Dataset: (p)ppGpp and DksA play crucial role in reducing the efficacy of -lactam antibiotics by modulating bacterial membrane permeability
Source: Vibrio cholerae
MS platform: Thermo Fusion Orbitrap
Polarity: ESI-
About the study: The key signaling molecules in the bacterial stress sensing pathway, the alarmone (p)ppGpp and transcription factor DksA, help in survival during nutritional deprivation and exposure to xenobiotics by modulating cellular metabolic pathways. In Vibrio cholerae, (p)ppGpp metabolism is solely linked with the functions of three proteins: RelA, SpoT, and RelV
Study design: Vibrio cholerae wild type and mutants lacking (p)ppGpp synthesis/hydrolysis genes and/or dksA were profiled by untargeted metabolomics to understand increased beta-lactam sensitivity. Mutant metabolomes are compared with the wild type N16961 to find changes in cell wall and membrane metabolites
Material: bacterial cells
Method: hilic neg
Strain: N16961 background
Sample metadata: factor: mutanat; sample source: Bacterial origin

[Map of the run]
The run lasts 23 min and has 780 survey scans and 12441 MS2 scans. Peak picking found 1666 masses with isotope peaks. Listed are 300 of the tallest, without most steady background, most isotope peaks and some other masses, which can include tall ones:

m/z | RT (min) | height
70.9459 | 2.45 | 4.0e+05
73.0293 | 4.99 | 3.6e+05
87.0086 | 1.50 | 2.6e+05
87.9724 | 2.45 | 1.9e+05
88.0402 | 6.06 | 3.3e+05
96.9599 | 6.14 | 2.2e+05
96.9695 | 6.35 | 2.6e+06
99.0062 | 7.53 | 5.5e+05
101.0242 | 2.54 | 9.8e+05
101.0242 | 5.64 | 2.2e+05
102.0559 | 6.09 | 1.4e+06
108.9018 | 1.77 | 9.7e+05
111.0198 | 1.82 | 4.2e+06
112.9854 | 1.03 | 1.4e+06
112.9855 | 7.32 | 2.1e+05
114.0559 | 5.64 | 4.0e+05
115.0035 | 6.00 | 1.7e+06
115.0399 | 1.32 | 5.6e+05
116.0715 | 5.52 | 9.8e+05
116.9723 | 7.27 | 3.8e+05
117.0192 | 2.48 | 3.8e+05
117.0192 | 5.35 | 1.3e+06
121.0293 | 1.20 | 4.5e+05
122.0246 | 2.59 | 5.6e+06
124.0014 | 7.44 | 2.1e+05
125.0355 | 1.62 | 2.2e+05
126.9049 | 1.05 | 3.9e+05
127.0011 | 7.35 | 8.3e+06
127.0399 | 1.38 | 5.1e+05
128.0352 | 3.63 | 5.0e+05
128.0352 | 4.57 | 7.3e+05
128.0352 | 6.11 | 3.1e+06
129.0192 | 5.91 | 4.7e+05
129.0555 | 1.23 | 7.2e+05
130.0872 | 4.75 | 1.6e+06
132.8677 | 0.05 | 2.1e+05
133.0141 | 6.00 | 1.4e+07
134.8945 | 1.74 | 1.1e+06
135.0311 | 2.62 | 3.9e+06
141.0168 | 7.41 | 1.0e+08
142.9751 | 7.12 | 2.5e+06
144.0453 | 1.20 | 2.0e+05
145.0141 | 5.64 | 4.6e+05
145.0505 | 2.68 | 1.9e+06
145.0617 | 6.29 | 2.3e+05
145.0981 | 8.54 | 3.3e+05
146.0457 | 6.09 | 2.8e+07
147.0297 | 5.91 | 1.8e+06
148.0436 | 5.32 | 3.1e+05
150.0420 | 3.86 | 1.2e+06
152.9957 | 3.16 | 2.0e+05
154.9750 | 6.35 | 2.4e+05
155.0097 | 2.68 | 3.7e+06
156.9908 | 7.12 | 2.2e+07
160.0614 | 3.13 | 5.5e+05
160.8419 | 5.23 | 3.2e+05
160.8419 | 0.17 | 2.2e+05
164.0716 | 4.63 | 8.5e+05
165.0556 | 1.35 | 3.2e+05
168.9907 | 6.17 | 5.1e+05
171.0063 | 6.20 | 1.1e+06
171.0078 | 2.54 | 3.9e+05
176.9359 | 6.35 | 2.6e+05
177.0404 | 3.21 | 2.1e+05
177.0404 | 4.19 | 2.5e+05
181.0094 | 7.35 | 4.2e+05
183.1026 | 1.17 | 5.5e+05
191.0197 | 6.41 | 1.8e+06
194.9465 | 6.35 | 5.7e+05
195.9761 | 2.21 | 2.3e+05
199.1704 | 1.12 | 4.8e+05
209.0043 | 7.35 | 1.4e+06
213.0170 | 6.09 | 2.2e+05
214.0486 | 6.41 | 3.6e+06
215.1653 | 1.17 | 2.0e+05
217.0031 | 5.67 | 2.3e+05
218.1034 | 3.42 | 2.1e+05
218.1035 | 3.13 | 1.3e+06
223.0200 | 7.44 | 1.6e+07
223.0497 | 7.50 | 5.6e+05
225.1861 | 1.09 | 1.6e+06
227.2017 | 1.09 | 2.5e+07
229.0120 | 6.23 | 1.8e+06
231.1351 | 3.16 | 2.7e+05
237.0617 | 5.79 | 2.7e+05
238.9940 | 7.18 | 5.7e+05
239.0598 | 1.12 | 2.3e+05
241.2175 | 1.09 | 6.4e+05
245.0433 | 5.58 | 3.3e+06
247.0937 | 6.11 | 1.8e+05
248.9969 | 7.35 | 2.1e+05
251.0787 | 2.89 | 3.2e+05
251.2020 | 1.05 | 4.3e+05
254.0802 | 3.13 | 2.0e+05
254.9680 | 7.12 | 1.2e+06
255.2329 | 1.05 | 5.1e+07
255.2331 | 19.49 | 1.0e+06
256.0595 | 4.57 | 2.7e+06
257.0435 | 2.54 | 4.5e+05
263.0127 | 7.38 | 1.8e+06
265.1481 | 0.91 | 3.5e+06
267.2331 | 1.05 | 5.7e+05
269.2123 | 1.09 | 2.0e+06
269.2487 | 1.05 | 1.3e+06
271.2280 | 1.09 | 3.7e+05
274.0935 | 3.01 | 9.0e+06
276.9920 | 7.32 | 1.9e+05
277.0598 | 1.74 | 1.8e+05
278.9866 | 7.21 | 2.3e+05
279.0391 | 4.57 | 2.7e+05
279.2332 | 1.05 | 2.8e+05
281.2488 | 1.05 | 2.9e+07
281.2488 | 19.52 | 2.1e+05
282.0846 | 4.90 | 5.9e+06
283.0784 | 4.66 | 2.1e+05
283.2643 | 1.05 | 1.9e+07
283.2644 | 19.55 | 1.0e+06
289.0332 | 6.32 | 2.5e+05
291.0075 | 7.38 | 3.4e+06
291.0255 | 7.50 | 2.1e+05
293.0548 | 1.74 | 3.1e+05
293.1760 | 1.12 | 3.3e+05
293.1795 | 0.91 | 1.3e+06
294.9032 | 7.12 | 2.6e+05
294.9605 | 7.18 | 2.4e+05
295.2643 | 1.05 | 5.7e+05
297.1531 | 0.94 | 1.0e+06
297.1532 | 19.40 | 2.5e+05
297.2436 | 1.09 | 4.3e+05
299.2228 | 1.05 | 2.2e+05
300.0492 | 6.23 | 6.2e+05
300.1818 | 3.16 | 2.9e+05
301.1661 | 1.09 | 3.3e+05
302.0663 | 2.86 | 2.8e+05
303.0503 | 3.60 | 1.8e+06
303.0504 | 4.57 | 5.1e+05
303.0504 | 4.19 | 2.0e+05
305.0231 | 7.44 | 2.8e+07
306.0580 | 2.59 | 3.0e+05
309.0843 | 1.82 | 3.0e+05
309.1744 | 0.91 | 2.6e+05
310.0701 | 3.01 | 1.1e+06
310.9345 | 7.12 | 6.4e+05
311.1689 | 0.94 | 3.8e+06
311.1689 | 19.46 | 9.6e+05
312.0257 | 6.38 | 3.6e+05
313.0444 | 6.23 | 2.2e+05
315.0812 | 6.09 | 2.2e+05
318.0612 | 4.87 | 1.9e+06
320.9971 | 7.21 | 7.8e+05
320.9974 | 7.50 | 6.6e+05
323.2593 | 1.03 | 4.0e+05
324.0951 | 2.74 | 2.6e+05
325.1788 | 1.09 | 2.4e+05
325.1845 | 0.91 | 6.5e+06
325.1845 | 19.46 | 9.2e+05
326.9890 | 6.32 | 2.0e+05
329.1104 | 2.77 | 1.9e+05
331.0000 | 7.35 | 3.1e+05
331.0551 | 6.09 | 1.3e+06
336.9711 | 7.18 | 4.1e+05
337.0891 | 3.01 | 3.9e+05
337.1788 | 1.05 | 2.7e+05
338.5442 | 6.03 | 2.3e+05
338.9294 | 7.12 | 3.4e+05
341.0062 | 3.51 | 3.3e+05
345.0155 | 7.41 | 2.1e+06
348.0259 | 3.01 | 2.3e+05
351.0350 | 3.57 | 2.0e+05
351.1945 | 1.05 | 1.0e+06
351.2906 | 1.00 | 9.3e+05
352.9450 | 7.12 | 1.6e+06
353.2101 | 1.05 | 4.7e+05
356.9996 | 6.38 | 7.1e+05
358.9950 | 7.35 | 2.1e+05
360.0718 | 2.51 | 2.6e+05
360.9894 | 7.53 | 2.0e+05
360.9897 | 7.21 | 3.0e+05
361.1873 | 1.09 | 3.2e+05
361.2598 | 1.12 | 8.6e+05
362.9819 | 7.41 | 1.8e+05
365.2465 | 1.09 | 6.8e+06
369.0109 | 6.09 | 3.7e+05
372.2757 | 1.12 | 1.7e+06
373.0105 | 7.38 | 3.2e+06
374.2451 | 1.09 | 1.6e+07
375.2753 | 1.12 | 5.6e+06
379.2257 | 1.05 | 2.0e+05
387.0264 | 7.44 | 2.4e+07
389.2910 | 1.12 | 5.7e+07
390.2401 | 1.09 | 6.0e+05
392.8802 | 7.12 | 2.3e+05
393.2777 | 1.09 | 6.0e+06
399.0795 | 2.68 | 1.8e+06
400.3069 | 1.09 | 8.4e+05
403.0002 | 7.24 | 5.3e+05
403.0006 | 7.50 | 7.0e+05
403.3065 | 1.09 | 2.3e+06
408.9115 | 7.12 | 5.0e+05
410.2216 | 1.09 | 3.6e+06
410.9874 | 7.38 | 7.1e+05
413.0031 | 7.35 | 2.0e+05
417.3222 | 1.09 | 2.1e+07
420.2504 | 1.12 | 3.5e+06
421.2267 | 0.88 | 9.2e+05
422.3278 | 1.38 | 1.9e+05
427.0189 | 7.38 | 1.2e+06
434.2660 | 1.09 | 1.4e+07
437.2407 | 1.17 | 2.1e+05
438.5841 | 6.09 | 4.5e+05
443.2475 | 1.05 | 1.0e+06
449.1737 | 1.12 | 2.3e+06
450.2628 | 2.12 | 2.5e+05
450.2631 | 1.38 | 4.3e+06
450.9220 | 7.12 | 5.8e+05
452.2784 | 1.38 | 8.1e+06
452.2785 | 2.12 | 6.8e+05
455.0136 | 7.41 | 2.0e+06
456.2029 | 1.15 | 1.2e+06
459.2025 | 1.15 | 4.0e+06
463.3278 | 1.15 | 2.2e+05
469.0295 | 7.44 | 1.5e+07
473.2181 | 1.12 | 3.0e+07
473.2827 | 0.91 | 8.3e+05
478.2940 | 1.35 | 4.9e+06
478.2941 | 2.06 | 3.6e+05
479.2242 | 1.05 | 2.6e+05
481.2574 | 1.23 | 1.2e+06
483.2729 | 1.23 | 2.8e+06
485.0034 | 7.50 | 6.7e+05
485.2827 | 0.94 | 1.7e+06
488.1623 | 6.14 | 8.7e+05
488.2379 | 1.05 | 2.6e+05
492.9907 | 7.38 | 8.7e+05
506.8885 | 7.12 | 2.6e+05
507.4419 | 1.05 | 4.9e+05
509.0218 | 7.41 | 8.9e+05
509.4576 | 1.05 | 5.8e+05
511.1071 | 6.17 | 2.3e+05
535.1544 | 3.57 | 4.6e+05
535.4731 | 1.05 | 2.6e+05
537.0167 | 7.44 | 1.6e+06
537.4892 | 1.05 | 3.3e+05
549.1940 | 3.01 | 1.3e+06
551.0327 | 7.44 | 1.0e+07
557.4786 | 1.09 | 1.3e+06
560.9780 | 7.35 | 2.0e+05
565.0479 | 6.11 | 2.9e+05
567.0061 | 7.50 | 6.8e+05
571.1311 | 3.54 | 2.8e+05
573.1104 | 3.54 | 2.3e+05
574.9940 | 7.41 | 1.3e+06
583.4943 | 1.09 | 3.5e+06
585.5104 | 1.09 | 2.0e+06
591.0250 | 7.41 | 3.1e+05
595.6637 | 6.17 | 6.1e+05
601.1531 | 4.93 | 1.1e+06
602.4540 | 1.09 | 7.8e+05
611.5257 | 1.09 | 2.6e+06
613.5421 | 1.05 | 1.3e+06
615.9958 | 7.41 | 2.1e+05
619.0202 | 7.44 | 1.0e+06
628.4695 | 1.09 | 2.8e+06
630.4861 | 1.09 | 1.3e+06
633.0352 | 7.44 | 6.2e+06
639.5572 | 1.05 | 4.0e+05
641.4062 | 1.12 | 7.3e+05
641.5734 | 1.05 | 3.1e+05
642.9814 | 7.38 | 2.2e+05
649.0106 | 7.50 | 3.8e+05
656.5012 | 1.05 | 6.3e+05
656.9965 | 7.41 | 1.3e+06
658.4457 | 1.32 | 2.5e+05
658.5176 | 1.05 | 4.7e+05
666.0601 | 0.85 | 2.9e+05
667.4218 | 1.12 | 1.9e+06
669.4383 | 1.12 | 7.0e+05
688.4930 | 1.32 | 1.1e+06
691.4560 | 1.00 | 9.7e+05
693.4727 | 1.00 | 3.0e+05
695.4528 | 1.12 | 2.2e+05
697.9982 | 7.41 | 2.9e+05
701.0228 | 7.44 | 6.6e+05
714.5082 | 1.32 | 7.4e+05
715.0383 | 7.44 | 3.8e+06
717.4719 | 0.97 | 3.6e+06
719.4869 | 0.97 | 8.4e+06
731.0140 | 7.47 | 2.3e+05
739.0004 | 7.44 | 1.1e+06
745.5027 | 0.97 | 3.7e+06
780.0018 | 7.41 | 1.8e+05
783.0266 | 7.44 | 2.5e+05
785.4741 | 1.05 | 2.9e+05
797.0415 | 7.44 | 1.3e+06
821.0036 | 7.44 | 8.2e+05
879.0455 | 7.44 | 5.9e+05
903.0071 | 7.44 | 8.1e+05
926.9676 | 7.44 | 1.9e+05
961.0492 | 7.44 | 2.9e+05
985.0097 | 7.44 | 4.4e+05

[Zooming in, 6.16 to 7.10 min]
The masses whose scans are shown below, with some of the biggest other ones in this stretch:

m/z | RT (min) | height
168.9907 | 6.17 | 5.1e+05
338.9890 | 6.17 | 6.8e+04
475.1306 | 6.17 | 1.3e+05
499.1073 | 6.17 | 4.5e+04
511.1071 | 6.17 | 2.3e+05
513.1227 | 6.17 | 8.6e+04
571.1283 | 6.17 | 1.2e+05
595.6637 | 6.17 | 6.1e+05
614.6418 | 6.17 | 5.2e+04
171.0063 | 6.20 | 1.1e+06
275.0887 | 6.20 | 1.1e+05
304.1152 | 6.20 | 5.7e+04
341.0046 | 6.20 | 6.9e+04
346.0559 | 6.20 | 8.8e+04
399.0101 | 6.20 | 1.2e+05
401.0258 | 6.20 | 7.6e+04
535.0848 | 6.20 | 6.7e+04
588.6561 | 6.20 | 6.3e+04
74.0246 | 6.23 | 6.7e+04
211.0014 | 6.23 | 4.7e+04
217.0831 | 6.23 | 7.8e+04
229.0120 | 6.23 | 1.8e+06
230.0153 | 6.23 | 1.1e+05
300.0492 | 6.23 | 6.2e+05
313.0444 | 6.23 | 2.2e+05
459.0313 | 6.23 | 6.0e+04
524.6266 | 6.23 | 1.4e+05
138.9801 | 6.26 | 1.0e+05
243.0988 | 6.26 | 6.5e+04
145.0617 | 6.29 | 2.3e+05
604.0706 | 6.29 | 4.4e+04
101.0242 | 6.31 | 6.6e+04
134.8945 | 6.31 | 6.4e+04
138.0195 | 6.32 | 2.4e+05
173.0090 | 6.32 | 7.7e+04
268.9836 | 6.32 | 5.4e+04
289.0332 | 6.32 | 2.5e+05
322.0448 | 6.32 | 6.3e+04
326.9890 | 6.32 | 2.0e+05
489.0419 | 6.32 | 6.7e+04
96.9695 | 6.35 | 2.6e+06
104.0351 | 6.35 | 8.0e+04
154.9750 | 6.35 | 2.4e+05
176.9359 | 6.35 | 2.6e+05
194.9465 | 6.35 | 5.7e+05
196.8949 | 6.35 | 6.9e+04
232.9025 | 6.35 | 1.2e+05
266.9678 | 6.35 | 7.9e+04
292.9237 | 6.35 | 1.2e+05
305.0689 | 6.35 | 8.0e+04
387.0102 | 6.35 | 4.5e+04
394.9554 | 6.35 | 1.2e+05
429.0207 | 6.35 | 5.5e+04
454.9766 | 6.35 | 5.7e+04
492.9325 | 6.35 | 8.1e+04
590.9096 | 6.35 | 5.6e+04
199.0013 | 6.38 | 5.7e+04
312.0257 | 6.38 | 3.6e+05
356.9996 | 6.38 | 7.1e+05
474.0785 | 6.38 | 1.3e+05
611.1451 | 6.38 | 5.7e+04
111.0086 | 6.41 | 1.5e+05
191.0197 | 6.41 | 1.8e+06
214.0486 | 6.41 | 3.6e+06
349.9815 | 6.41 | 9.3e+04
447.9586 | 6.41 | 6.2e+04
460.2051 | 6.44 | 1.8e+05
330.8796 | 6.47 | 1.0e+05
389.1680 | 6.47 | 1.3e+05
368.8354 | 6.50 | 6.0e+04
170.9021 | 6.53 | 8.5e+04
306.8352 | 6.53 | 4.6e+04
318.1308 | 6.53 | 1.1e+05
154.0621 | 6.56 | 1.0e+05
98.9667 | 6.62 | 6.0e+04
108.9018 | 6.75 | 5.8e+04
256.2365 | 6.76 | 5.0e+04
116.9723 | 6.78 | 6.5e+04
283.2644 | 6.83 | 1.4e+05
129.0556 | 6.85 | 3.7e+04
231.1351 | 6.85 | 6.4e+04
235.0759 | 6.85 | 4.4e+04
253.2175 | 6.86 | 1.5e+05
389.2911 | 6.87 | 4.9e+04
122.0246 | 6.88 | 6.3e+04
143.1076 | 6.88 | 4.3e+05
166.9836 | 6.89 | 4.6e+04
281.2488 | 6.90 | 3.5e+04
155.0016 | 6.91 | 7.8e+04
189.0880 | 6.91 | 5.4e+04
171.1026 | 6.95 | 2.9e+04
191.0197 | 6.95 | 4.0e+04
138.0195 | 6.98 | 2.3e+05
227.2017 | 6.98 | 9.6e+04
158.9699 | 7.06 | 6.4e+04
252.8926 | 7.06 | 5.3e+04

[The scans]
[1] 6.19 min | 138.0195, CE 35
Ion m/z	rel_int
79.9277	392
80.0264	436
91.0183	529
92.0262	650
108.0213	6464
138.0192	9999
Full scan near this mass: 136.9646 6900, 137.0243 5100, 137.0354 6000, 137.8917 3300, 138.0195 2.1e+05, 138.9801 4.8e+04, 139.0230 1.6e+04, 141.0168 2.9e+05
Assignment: Ion C6H4NO3-, likely [M-H]- of C6H5NO3; structure open.

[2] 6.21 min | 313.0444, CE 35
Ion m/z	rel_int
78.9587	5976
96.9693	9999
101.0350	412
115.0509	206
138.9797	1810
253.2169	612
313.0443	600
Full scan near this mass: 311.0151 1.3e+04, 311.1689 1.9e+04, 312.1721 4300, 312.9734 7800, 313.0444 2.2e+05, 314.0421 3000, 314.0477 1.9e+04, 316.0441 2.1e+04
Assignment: [M-H]- of C8H15N2O9P; best candidate, uncertain: Phosphoribosyl-N-formylglycineamide, O=CNCC(=O)NC1OC(COP(=O)(O)O)C(O)C1O.
Annotated peaks: 78.9587 O3P- | 96.9693 H2O4P- | 101.0350 C3H5N2O2- | 138.9797 C2H4O5P- (loss of C6H10N2O4) | 313.0443 precursor
Candidates for C8H15N2O9P [M-H]-, with the chance of each: Phosphoribosyl-N-formylglycineamide, O=CNCC(=O)NC1OC(COP(=O)(O)O)C(O)C1O: 67% | O=CNCC(=O)NC1OCC(O)C(O)C1OP(=O)(O)O: 3% | not listed: 30%

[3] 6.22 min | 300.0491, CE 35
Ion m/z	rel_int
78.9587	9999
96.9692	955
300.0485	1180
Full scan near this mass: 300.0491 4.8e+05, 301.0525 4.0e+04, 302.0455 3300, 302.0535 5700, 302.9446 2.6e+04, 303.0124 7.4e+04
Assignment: [M-H]- of C8H16NO9P; best candidate, uncertain: N-Acetyl-D-Glucosamine 6-Phosphate, CC(=O)NC1C(O)OC(COP(=O)(O)O)C(O)C1O. Class: Organooxygen compounds.
Annotated peaks: 78.9587 O3P- | 96.9692 H2O4P- | 300.0485 precursor
Candidates for C8H16NO9P [M-H]-, with the chance of each: N-Acetyl-D-Glucosamine 6-Phosphate, CC(=O)NC1C(O)OC(COP(=O)(O)O)C(O)C1O: 60% | CC(=O)NC(C=O)C(O)C(O)C(O)COP(=O)(O)O: 7% | not listed: 33%

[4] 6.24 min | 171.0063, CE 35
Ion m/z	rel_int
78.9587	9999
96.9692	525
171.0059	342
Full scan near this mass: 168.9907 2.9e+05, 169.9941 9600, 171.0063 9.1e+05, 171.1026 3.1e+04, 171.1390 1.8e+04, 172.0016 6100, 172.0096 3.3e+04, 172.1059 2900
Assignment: [M-H]- of C3H9O6P; best candidate, uncertain: Glycerol 3-phosphate, O=P(O)(O)OCC(O)CO.
Annotated peaks: 78.9587 O3P- (loss of C3H8O3) | 96.9692 H2O4P- (loss of C3H6O2) | 171.0059 precursor
Candidates for C3H9O6P [M-H]-, with the chance of each: Glycerol 3-phosphate, O=P(O)(O)OCC(O)CO: 53% | Glycerol 2-phosphate, O=P(O)(O)OC(CO)CO: 23% | not listed: 24%

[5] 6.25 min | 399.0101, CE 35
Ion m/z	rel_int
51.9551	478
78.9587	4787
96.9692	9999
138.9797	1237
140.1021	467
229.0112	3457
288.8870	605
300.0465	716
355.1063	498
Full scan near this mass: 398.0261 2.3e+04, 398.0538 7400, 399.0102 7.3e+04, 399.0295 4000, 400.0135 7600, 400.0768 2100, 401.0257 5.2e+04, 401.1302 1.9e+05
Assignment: Ion C8H17O14P2-, likely [M-H]- of C8H18O14P2; structure open. Class: Organooxygen compounds.
Annotated peaks: 78.9587 O3P- | 96.9692 H2O4P- | 138.9797 C2H4O5P- | 229.0112 C5H10O8P- (loss of C3H7O6P)
Candidates for C8H18O14P2 [M-H]-, with the chance of each: O=C(C(O)C(O)COP(=O)(O)O)C(O)C(O)C(O)COP(=O)(O)O (in silico): 19% | O=P(O)(O)OCC(O)C(O)C1OC(OP(=O)(O)O)C(O)C(O)C1O: 4% | not listed: 77%

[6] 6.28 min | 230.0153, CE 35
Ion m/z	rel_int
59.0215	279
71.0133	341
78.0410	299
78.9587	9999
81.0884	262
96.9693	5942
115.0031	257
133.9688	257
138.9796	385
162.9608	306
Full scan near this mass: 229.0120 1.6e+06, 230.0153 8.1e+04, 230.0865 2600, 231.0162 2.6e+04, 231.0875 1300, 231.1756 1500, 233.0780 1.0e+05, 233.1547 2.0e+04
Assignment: [M-H]- of C5H11O8P; best candidate, uncertain: Ribose-5-phosphate, O=CC(O)C(O)C(O)COP(=O)(O)O. The selected precursor is its M+1 isotope peak.

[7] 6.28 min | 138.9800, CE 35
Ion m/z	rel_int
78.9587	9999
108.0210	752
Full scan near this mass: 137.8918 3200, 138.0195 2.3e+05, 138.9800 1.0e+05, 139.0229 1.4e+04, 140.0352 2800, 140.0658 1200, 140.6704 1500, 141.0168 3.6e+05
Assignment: Appears at about the same time as scan 2, which has this ion among its fragments, so it may be a piece formed before the scan. From this scan alone: Best ion formula, uncertain: C2H4O5P-.
Annotated peaks: 78.9587 O3P- (loss of C2H4O2)

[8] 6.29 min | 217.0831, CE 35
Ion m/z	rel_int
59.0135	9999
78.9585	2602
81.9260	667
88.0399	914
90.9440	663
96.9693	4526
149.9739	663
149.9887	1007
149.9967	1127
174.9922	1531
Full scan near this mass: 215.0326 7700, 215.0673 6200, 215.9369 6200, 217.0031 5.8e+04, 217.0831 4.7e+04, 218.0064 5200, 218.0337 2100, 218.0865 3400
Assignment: The ion is C8H13N2O5-. Much of the strong signal is not assigned to this ion. The spectrum may be mixed.

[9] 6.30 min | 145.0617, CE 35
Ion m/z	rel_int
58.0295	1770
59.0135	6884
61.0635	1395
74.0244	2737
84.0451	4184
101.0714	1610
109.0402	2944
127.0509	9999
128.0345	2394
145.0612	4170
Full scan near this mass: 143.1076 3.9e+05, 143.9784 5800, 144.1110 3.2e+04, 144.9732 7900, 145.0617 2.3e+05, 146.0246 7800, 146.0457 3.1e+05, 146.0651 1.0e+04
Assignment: The ion is C5H9N2O3-.
Annotated peaks: 58.0295 C2H4NO- (loss of C3H5NO2) | 59.0135 C2H3O2- (loss of C3H6N2O) | 74.0244 C2H4NO2- (loss of C3H5NO) | 84.0451 C4H6NO- (loss of CH3NO2) | 101.0714 C4H9N2O- (loss of CO2) | 109.0402 C5H5N2O- (loss of 2 H2O) | 127.0509 C5H7N2O2- (loss of H2O) | 128.0345 C5H6NO3- (loss of NH3) | 145.0612 precursor

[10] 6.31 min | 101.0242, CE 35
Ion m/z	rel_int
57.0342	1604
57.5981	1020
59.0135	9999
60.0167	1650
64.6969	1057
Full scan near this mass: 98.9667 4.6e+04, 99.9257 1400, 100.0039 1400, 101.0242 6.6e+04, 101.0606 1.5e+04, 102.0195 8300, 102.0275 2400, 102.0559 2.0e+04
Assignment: The ion is C4H5O3-.
Annotated peaks: 57.0342 C3H5O- (loss of CO2) | 59.0135 C2H3O2- (loss of C2H2O)

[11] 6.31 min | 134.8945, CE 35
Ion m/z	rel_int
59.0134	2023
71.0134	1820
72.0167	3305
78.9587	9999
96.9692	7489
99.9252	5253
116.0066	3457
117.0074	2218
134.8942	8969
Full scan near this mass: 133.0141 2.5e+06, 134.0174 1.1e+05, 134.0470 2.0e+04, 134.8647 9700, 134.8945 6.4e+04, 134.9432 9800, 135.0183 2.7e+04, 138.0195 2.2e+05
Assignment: Reads as inorganic or metal-containing ion. The spectrum may be mixed.

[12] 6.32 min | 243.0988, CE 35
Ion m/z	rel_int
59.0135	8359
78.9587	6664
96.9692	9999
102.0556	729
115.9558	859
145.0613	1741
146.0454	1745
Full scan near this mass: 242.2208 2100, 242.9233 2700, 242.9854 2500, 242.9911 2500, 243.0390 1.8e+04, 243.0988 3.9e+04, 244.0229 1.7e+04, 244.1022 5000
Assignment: The ion is C10H15N2O5-. A better scan would help confirm this. Much of the strong signal is not assigned to this ion.

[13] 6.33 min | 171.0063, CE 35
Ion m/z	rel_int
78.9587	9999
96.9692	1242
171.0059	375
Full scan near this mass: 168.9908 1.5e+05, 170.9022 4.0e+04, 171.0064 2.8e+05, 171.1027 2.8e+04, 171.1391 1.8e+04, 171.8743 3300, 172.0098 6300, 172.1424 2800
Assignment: The ion is C3H8O6P-.
Annotated peaks: 78.9587 O3P- (loss of C3H8O3) | 96.9692 H2O4P- (loss of C3H6O2) | 171.0059 precursor

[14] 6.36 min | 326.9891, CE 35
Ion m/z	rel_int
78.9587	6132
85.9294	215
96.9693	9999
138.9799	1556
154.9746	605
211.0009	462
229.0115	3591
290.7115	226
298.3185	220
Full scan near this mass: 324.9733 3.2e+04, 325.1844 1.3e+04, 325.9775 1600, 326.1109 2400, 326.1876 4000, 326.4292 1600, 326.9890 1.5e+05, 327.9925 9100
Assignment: The ion is C5H13O12P2-.
Annotated peaks: 78.9587 O3P- | 96.9693 H2O4P- | 138.9799 C2H4O5P- (loss of C3H9O7P) | 154.9746 C2H4O6P- (loss of C3H9O6P) | 229.0115 C5H10O8P- (loss of H3PO4)

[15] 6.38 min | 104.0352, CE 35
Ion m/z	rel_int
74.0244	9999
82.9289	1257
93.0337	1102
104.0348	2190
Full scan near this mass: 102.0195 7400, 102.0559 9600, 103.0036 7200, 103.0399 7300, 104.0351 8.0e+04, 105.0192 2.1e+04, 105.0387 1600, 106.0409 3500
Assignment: Ion C3H6NO3-, likely [M-H]- of C3H7NO3; structure open.
Annotated peaks: 74.0244 C2H4NO2- (loss of CH2O) | 104.0348 precursor
Candidates for C3H7NO3 [M-H]-, with the chance of each: SERINE, NC(CO)C(=O)O: 26% | not listed: 74%

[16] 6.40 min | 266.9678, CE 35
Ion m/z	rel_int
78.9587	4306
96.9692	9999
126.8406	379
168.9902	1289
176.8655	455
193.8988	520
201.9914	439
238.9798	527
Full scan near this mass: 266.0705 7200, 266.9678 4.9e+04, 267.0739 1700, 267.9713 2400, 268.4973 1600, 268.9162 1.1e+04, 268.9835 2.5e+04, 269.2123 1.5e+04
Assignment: Ion C3H9O10P2-, likely [M-H]- of C3H10O10P2; structure open.
Annotated peaks: 78.9587 O3P- (loss of C3H9O7P) | 96.9692 H2O4P- (loss of C3H7O6P) | 168.9902 C3H6O6P- (loss of H3PO4)
Candidates for C3H10O10P2 [M-H]-, with the chance of each: (1,2-dihydroxy-3-phosphonooxypropyl) dihydrogen phosphate, O=P(O)(O)OCC(O)C(O)OP(=O)(O)O: 24% | O=P(O)(O)OCC(O)(O)COP(=O)(O)O (in silico): 7% | not listed: 69%

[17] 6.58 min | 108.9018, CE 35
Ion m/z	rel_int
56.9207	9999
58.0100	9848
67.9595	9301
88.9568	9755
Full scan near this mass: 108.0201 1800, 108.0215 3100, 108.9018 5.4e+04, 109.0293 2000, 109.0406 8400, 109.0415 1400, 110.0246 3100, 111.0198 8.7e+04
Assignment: Reads as inorganic or metal-containing ion.

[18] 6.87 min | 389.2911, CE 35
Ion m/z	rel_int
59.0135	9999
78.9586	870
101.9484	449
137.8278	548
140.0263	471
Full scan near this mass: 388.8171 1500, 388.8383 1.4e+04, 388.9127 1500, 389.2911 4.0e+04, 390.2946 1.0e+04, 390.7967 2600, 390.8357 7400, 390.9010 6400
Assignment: Best ion formula, uncertain: C21H41O6-.
Annotated peaks: 59.0135 C2H3O2-

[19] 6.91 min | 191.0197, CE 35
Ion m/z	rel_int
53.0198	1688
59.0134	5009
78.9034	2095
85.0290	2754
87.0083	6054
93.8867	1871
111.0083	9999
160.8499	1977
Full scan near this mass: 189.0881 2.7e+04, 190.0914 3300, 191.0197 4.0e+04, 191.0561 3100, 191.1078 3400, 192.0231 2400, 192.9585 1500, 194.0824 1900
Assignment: [M-H]- of C6H8O7, probably Citric acid, O=C(O)CC(O)(CC(=O)O)C(=O)O. Class: Carboxylic acids and derivatives.
Annotated peaks: 59.0134 C2H3O2- acetate or sugar cross-ring ion | 85.0290 C4H5O2- (loss of C2H2O5) | 87.0083 C3H3O3- (loss of C3H4O4) | 111.0083 C5H3O3- (loss of CH4O4)
Candidates for C6H8O7 [M-H]-, with the chance of each: Citric acid, O=C(O)CC(O)(CC(=O)O)C(=O)O: 89% | not listed: 11%

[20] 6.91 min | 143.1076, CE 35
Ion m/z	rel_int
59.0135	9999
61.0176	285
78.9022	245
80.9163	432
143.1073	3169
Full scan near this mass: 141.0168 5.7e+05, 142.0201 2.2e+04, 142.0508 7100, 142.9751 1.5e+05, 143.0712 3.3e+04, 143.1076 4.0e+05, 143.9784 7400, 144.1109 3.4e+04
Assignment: Ion C8H15O2-, likely [M-H]- of C8H16O2; structure open.
Annotated peaks: 59.0135 C2H3O2- (loss of C6H12) | 143.1073 precursor
Candidates for C8H16O2 [M-H]-, with the chance of each: octanoate, CCCCCCCC(=O)O: 27% | Hexyl acetate, CCCCCCOC(C)=O: 6% | not listed: 67%

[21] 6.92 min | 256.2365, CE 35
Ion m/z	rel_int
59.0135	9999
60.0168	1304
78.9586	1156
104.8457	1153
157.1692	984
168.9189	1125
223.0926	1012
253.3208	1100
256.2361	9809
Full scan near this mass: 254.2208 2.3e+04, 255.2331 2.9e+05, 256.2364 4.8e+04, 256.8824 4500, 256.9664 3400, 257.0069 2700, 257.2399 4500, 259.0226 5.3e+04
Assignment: Ion C16H31O2-, likely [M-H]- of C16H32O2; structure open. The selected precursor is its M+1 isotope peak.

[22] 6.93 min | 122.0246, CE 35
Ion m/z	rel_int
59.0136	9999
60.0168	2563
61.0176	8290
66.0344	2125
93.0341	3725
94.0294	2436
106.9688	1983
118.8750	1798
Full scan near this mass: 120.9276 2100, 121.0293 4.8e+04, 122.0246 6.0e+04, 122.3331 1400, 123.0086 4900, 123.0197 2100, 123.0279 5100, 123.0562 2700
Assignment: Ion C6H4NO2-, likely [M-H]- of C6H5NO2; structure open.

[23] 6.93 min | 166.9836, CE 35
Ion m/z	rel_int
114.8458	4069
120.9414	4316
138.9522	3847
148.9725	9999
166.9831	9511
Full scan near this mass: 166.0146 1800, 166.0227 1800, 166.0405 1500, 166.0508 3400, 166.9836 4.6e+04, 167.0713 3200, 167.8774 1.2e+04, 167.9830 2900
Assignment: Reads as inorganic or metal-containing ion.

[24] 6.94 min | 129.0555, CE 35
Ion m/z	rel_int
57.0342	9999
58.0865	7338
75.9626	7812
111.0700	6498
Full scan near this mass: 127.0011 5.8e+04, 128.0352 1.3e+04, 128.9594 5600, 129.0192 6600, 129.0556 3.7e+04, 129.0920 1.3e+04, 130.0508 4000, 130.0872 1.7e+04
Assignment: The ion is C6H9O3-. A better scan would help confirm this. Much of the strong signal is not assigned to this ion.

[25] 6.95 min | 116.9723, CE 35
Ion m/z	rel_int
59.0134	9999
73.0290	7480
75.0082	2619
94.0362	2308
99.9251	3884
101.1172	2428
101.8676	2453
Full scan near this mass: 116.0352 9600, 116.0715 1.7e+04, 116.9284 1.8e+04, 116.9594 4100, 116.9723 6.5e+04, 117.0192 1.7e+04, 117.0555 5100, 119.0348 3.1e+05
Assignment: Formula: undetermined. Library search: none.

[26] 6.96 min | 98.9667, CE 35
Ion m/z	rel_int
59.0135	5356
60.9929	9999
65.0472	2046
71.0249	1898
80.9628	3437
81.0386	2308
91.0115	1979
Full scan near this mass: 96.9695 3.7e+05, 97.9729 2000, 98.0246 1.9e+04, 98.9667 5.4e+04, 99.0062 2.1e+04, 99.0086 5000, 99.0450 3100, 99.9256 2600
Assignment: Formula: undetermined. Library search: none.

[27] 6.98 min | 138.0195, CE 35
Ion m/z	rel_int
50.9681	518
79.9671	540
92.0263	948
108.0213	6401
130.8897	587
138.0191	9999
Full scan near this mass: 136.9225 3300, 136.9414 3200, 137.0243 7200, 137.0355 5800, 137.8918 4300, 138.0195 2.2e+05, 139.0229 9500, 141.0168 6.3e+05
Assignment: Ion C6H4NO3-, likely [M-H]- of C6H5NO3; structure open.

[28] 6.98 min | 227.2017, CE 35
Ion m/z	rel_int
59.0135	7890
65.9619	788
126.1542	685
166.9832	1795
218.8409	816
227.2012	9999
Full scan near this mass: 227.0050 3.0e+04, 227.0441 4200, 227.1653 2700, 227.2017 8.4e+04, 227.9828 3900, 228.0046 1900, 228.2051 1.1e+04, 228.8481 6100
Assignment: Ion C14H27O2-, likely [M-H]- of C14H28O2; structure open.
Annotated peaks: 59.0135 C2H3O2- (loss of C12H24) | 227.2012 precursor
Candidates for C14H28O2 [M-H]-, with the chance of each: Dodecyl acetate, CCCCCCCCCCCCOC(C)=O: 25% | dodecan-6-yl acetate, CCCCCCC(CCCCC)OC(C)=O: 3% | not listed: 72%

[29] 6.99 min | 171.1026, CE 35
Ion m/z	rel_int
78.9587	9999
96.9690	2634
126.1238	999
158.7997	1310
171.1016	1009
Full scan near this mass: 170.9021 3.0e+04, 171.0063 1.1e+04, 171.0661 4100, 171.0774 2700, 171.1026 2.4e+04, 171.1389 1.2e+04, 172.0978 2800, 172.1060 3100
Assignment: Best ion formula, uncertain: C9H15O3-. Much of the strong signal is not assigned to this ion. The spectrum may be mixed.

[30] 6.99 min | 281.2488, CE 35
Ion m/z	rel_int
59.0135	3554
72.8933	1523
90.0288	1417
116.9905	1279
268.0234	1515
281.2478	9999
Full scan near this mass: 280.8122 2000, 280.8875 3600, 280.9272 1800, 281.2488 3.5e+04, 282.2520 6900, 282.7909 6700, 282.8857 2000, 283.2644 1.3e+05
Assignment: Best ion formula, uncertain: C18H33O2-.

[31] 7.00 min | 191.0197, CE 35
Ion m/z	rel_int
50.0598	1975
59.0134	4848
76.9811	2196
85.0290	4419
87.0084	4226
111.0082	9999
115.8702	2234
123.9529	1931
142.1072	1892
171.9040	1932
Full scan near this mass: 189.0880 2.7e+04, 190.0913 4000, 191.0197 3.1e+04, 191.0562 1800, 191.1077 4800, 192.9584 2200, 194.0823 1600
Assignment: Tentatively Citric acid, O=C(O)CC(O)(CC(=O)O)C(=O)O or a related isomer (C6H8O7, [M-H]-).
Annotated peaks: 59.0134 C2H3O2- (loss of C4H4O5) | 85.0290 C4H5O2- (loss of C2H2O5) | 87.0084 C3H3O3- (loss of C3H4O4) | 111.0082 C5H3O3- (loss of CH4O4)
Candidates for C6H8O7 [M-H]-, with the chance of each: Citric acid, O=C(O)CC(O)(CC(=O)O)C(=O)O: 44% | Glucaro-1,4-lactone, O=C1OC(C(O)C(=O)O)C(O)C1O: 10% | 2-(dioxiran-3-ylmethyl)-2-hydroxybutanedioic acid, O=C(O)CC(O)(CC1OO1)C(=O)O: 9% | not listed: 37%

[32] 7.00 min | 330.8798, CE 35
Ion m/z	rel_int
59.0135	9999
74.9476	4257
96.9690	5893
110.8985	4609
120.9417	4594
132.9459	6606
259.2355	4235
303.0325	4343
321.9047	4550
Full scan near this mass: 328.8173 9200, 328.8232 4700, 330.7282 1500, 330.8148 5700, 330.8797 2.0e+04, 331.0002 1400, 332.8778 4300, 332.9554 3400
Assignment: Reads as inorganic or metal-containing ion.

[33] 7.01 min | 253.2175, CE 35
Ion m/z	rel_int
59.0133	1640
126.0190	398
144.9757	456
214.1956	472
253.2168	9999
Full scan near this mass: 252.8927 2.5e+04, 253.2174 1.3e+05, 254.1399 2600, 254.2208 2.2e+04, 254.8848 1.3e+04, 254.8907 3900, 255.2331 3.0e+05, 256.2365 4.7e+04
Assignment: Ion C16H29O2-, likely [M-H]- of C16H30O2; structure open.
Annotated peaks: 59.0133 C2H3O2- (loss of C14H26) | 253.2168 precursor
Candidates for C16H30O2 [M-H]-, with the chance of each: 11Z-Tetradecenyl acetate, CCC=CCCCCCCCCCCOC(C)=O: 25% | 12-methyltridec-11-enyl acetate, CC(=O)OCCCCCCCCCCC=C(C)C: 4% | not listed: 71%

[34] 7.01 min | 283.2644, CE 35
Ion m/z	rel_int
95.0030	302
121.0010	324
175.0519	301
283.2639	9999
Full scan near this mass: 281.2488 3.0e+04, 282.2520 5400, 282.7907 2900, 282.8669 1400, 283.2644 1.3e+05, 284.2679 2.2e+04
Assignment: Best ion formula, uncertain: C18H35O2-.

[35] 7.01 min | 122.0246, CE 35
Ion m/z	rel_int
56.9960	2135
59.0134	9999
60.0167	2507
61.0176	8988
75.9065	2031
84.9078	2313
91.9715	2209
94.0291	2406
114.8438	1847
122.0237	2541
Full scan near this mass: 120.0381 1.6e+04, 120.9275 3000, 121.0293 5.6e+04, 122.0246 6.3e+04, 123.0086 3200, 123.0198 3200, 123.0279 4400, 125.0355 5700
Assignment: Ion C6H4NO2-, likely [M-H]- of C6H5NO2; structure open.

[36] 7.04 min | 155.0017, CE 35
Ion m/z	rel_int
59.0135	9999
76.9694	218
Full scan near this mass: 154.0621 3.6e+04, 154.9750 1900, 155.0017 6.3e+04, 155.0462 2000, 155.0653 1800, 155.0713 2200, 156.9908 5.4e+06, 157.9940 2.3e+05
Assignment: Best ion formula, uncertain: C3H7O5S-. The call may need more than this one scan.
Annotated peaks: 59.0135 C2H3O2- (loss of CH4O3S)
Candidates for C3H8O5S [M-H]-, with the chance of each: LLQ, O=S(=O)(O)CC(O)CO: 45% | 2,2-dihydroxypropane-1-sulfonic acid, CC(O)(O)CS(=O)(=O)O: 3% | not listed: 52%

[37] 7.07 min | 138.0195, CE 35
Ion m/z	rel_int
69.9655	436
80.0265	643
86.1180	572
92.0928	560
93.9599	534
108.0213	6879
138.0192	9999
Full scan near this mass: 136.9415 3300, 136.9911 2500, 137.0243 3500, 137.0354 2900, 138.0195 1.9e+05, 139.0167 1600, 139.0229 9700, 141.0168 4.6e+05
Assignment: [M-H]- of C6H5NO3; best candidate, uncertain: 2-nitrophenol, O=[N+]([O-])c1ccccc1O.

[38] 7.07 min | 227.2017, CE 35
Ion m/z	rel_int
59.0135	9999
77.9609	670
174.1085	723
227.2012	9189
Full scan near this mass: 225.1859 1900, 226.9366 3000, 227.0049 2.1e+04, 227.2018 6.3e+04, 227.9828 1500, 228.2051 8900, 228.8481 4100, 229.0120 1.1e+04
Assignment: Ion C14H27O2-, likely [M-H]- of C14H28O2; structure open.
Annotated peaks: 59.0135 C2H3O2- (loss of C12H24) | 227.2012 precursor
Candidates for C14H28O2 [M-H]-, with the chance of each: Dodecyl acetate, CCCCCCCCCCCCOC(C)=O: 25% | dodecan-6-yl acetate, CCCCCCC(CCCCC)OC(C)=O: 5% | 10-methylundecyl acetate, CC(=O)OCCCCCCCCCC(C)C: 4% | not listed: 66%

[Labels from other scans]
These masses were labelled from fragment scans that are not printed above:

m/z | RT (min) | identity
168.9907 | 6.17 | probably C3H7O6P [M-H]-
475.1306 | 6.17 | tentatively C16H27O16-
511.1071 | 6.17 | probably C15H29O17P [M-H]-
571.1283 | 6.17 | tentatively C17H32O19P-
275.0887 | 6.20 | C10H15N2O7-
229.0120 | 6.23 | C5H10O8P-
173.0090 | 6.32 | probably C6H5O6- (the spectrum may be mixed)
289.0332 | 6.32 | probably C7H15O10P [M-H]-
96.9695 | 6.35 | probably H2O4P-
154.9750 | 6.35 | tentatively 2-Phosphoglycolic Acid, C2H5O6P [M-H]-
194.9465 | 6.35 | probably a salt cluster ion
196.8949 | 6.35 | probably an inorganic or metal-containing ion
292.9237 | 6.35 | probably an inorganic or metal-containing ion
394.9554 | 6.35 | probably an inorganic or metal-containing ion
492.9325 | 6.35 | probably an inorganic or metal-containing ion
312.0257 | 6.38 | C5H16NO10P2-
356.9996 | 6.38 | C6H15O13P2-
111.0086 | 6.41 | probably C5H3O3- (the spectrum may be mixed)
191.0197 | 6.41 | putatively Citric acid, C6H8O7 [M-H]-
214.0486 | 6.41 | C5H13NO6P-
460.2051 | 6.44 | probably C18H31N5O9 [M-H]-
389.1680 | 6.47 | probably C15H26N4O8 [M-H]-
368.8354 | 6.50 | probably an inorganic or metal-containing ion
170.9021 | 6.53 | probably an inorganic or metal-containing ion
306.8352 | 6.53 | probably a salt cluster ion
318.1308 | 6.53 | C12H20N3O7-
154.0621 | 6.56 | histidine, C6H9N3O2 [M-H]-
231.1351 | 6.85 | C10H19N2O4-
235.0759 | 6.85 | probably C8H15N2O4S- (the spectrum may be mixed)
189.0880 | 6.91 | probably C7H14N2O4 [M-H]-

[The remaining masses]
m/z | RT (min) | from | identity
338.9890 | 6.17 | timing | probably [2M-H]- of the molecule that gives 168.9907 (C3H7O6P)
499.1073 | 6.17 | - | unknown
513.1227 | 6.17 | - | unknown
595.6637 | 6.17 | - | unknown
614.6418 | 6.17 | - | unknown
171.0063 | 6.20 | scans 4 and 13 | tentatively Glycerol 3-phosphate, C3H9O6P [M-H]-
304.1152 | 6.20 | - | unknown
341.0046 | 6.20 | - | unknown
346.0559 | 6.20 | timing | probably [M+HCOO]- of the molecule that gives 300.0492 (tentatively N-Acetyl-D-Glucosamine 6-Phosphate)
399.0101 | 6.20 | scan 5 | probably C8H18O14P2 [M-H]-
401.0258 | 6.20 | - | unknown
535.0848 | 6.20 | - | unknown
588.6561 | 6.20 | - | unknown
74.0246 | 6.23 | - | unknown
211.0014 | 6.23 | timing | probably [M-H-H2O]- of the molecule that gives 229.0120 (C5H11O8P)
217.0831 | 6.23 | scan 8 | probably C8H13N2O5- (the spectrum may be mixed)
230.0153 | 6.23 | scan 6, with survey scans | probably an isotope peak of 229.0120
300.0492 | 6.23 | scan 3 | tentatively N-Acetyl-D-Glucosamine 6-Phosphate, C8H16NO9P [M-H]-
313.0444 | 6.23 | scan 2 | tentatively Phosphoribosyl-N-formylglycineamide, C8H15N2O9P [M-H]-
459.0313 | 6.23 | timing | probably [2M-H]- of the molecule that gives 229.0120 (C5H11O8P)
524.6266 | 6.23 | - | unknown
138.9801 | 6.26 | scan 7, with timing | C2H4O5P-, probably an in-source fragment of the molecule that gives 313.0444 (tentatively Phosphoribosyl-N-formylglycineamide)
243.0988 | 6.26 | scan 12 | probably C10H15N2O5- (the spectrum may be mixed)
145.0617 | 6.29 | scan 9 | C5H9N2O3-
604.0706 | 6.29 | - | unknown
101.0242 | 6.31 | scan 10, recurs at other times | C4H5O3- (perhaps background, or a peak's tail)
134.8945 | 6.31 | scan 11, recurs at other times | probably an inorganic or metal-containing ion (perhaps background, or a peak's tail)
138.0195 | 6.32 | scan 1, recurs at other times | probably C6H5NO3 [M-H]- (perhaps background, or a peak's tail)
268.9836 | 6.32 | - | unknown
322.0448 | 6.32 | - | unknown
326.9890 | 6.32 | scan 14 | C5H13O12P2-
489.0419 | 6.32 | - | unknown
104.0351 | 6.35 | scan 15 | probably C3H7NO3 [M-H]-
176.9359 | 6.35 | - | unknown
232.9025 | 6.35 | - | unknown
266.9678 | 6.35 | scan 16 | probably C3H10O10P2 [M-H]-
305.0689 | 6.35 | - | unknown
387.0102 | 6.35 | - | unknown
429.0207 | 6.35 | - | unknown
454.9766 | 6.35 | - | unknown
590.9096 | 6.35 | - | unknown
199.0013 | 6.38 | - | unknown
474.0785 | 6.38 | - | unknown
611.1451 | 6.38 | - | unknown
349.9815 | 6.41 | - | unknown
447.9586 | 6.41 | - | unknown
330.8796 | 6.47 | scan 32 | probably an inorganic or metal-containing ion
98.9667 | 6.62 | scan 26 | unknown
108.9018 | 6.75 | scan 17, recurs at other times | probably an inorganic or metal-containing ion (perhaps background, or a peak's tail)
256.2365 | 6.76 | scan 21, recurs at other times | perhaps an isotope peak of C16H31O2- (perhaps background, or a peak's tail)
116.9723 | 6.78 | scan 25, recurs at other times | unknown (perhaps background, or a peak's tail)
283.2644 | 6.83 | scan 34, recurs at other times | tentatively C18H35O2- (perhaps background, or a peak's tail)
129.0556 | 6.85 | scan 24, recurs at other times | probably C6H9O3- (the spectrum may be mixed) (perhaps background, or a peak's tail)
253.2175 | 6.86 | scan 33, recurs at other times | probably C16H30O2 [M-H]- (perhaps background, or a peak's tail)
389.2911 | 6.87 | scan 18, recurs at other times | tentatively C21H41O6- (perhaps background, or a peak's tail)
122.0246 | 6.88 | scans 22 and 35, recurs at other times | probably C6H5NO2 [M-H]- (perhaps background, or a peak's tail)
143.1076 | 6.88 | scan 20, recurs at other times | probably C8H16O2 [M-H]- (perhaps background, or a peak's tail)
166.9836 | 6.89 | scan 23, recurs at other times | probably an inorganic or metal-containing ion (perhaps background, or a peak's tail)
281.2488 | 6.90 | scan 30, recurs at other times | tentatively C18H33O2- (perhaps background, or a peak's tail)
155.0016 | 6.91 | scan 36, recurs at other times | tentatively C3H7O5S- (perhaps background, or a peak's tail)
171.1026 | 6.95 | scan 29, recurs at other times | tentatively C9H15O3- (the spectrum may be mixed) (perhaps background, or a peak's tail)
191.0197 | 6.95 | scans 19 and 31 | likely Citric acid, C6H8O7 [M-H]-
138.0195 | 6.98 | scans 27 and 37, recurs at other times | tentatively 2-nitrophenol, C6H5NO3 [M-H]- (perhaps background, or a peak's tail)
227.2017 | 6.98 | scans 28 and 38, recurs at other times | probably C14H28O2 [M-H]- (perhaps background, or a peak's tail)
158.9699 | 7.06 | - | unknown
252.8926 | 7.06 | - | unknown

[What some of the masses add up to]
- At 6.17 min, 2 masses probably come from one molecule, C3H7O6P: 168.9907 [M-H]- and 338.9890 [2M-H]-.
- At 6.23 min, 2 masses probably come from one molecule, tentatively N-Acetyl-D-Glucosamine 6-Phosphate (C8H16NO9P): 300.0492 [M-H]- and 346.0559 [M+HCOO]-.
- At 6.23 min, 2 masses probably come from one molecule, tentatively Phosphoribosyl-N-formylglycineamide (C8H15N2O9P): 313.0444 [M-H]- and 138.9801 fragment.
- At 6.23 min, 3 masses probably come from one molecule, C5H11O8P: 229.0120 [M-H]-, 211.0014 [M-H-H2O]- and 459.0313 [2M-H]-.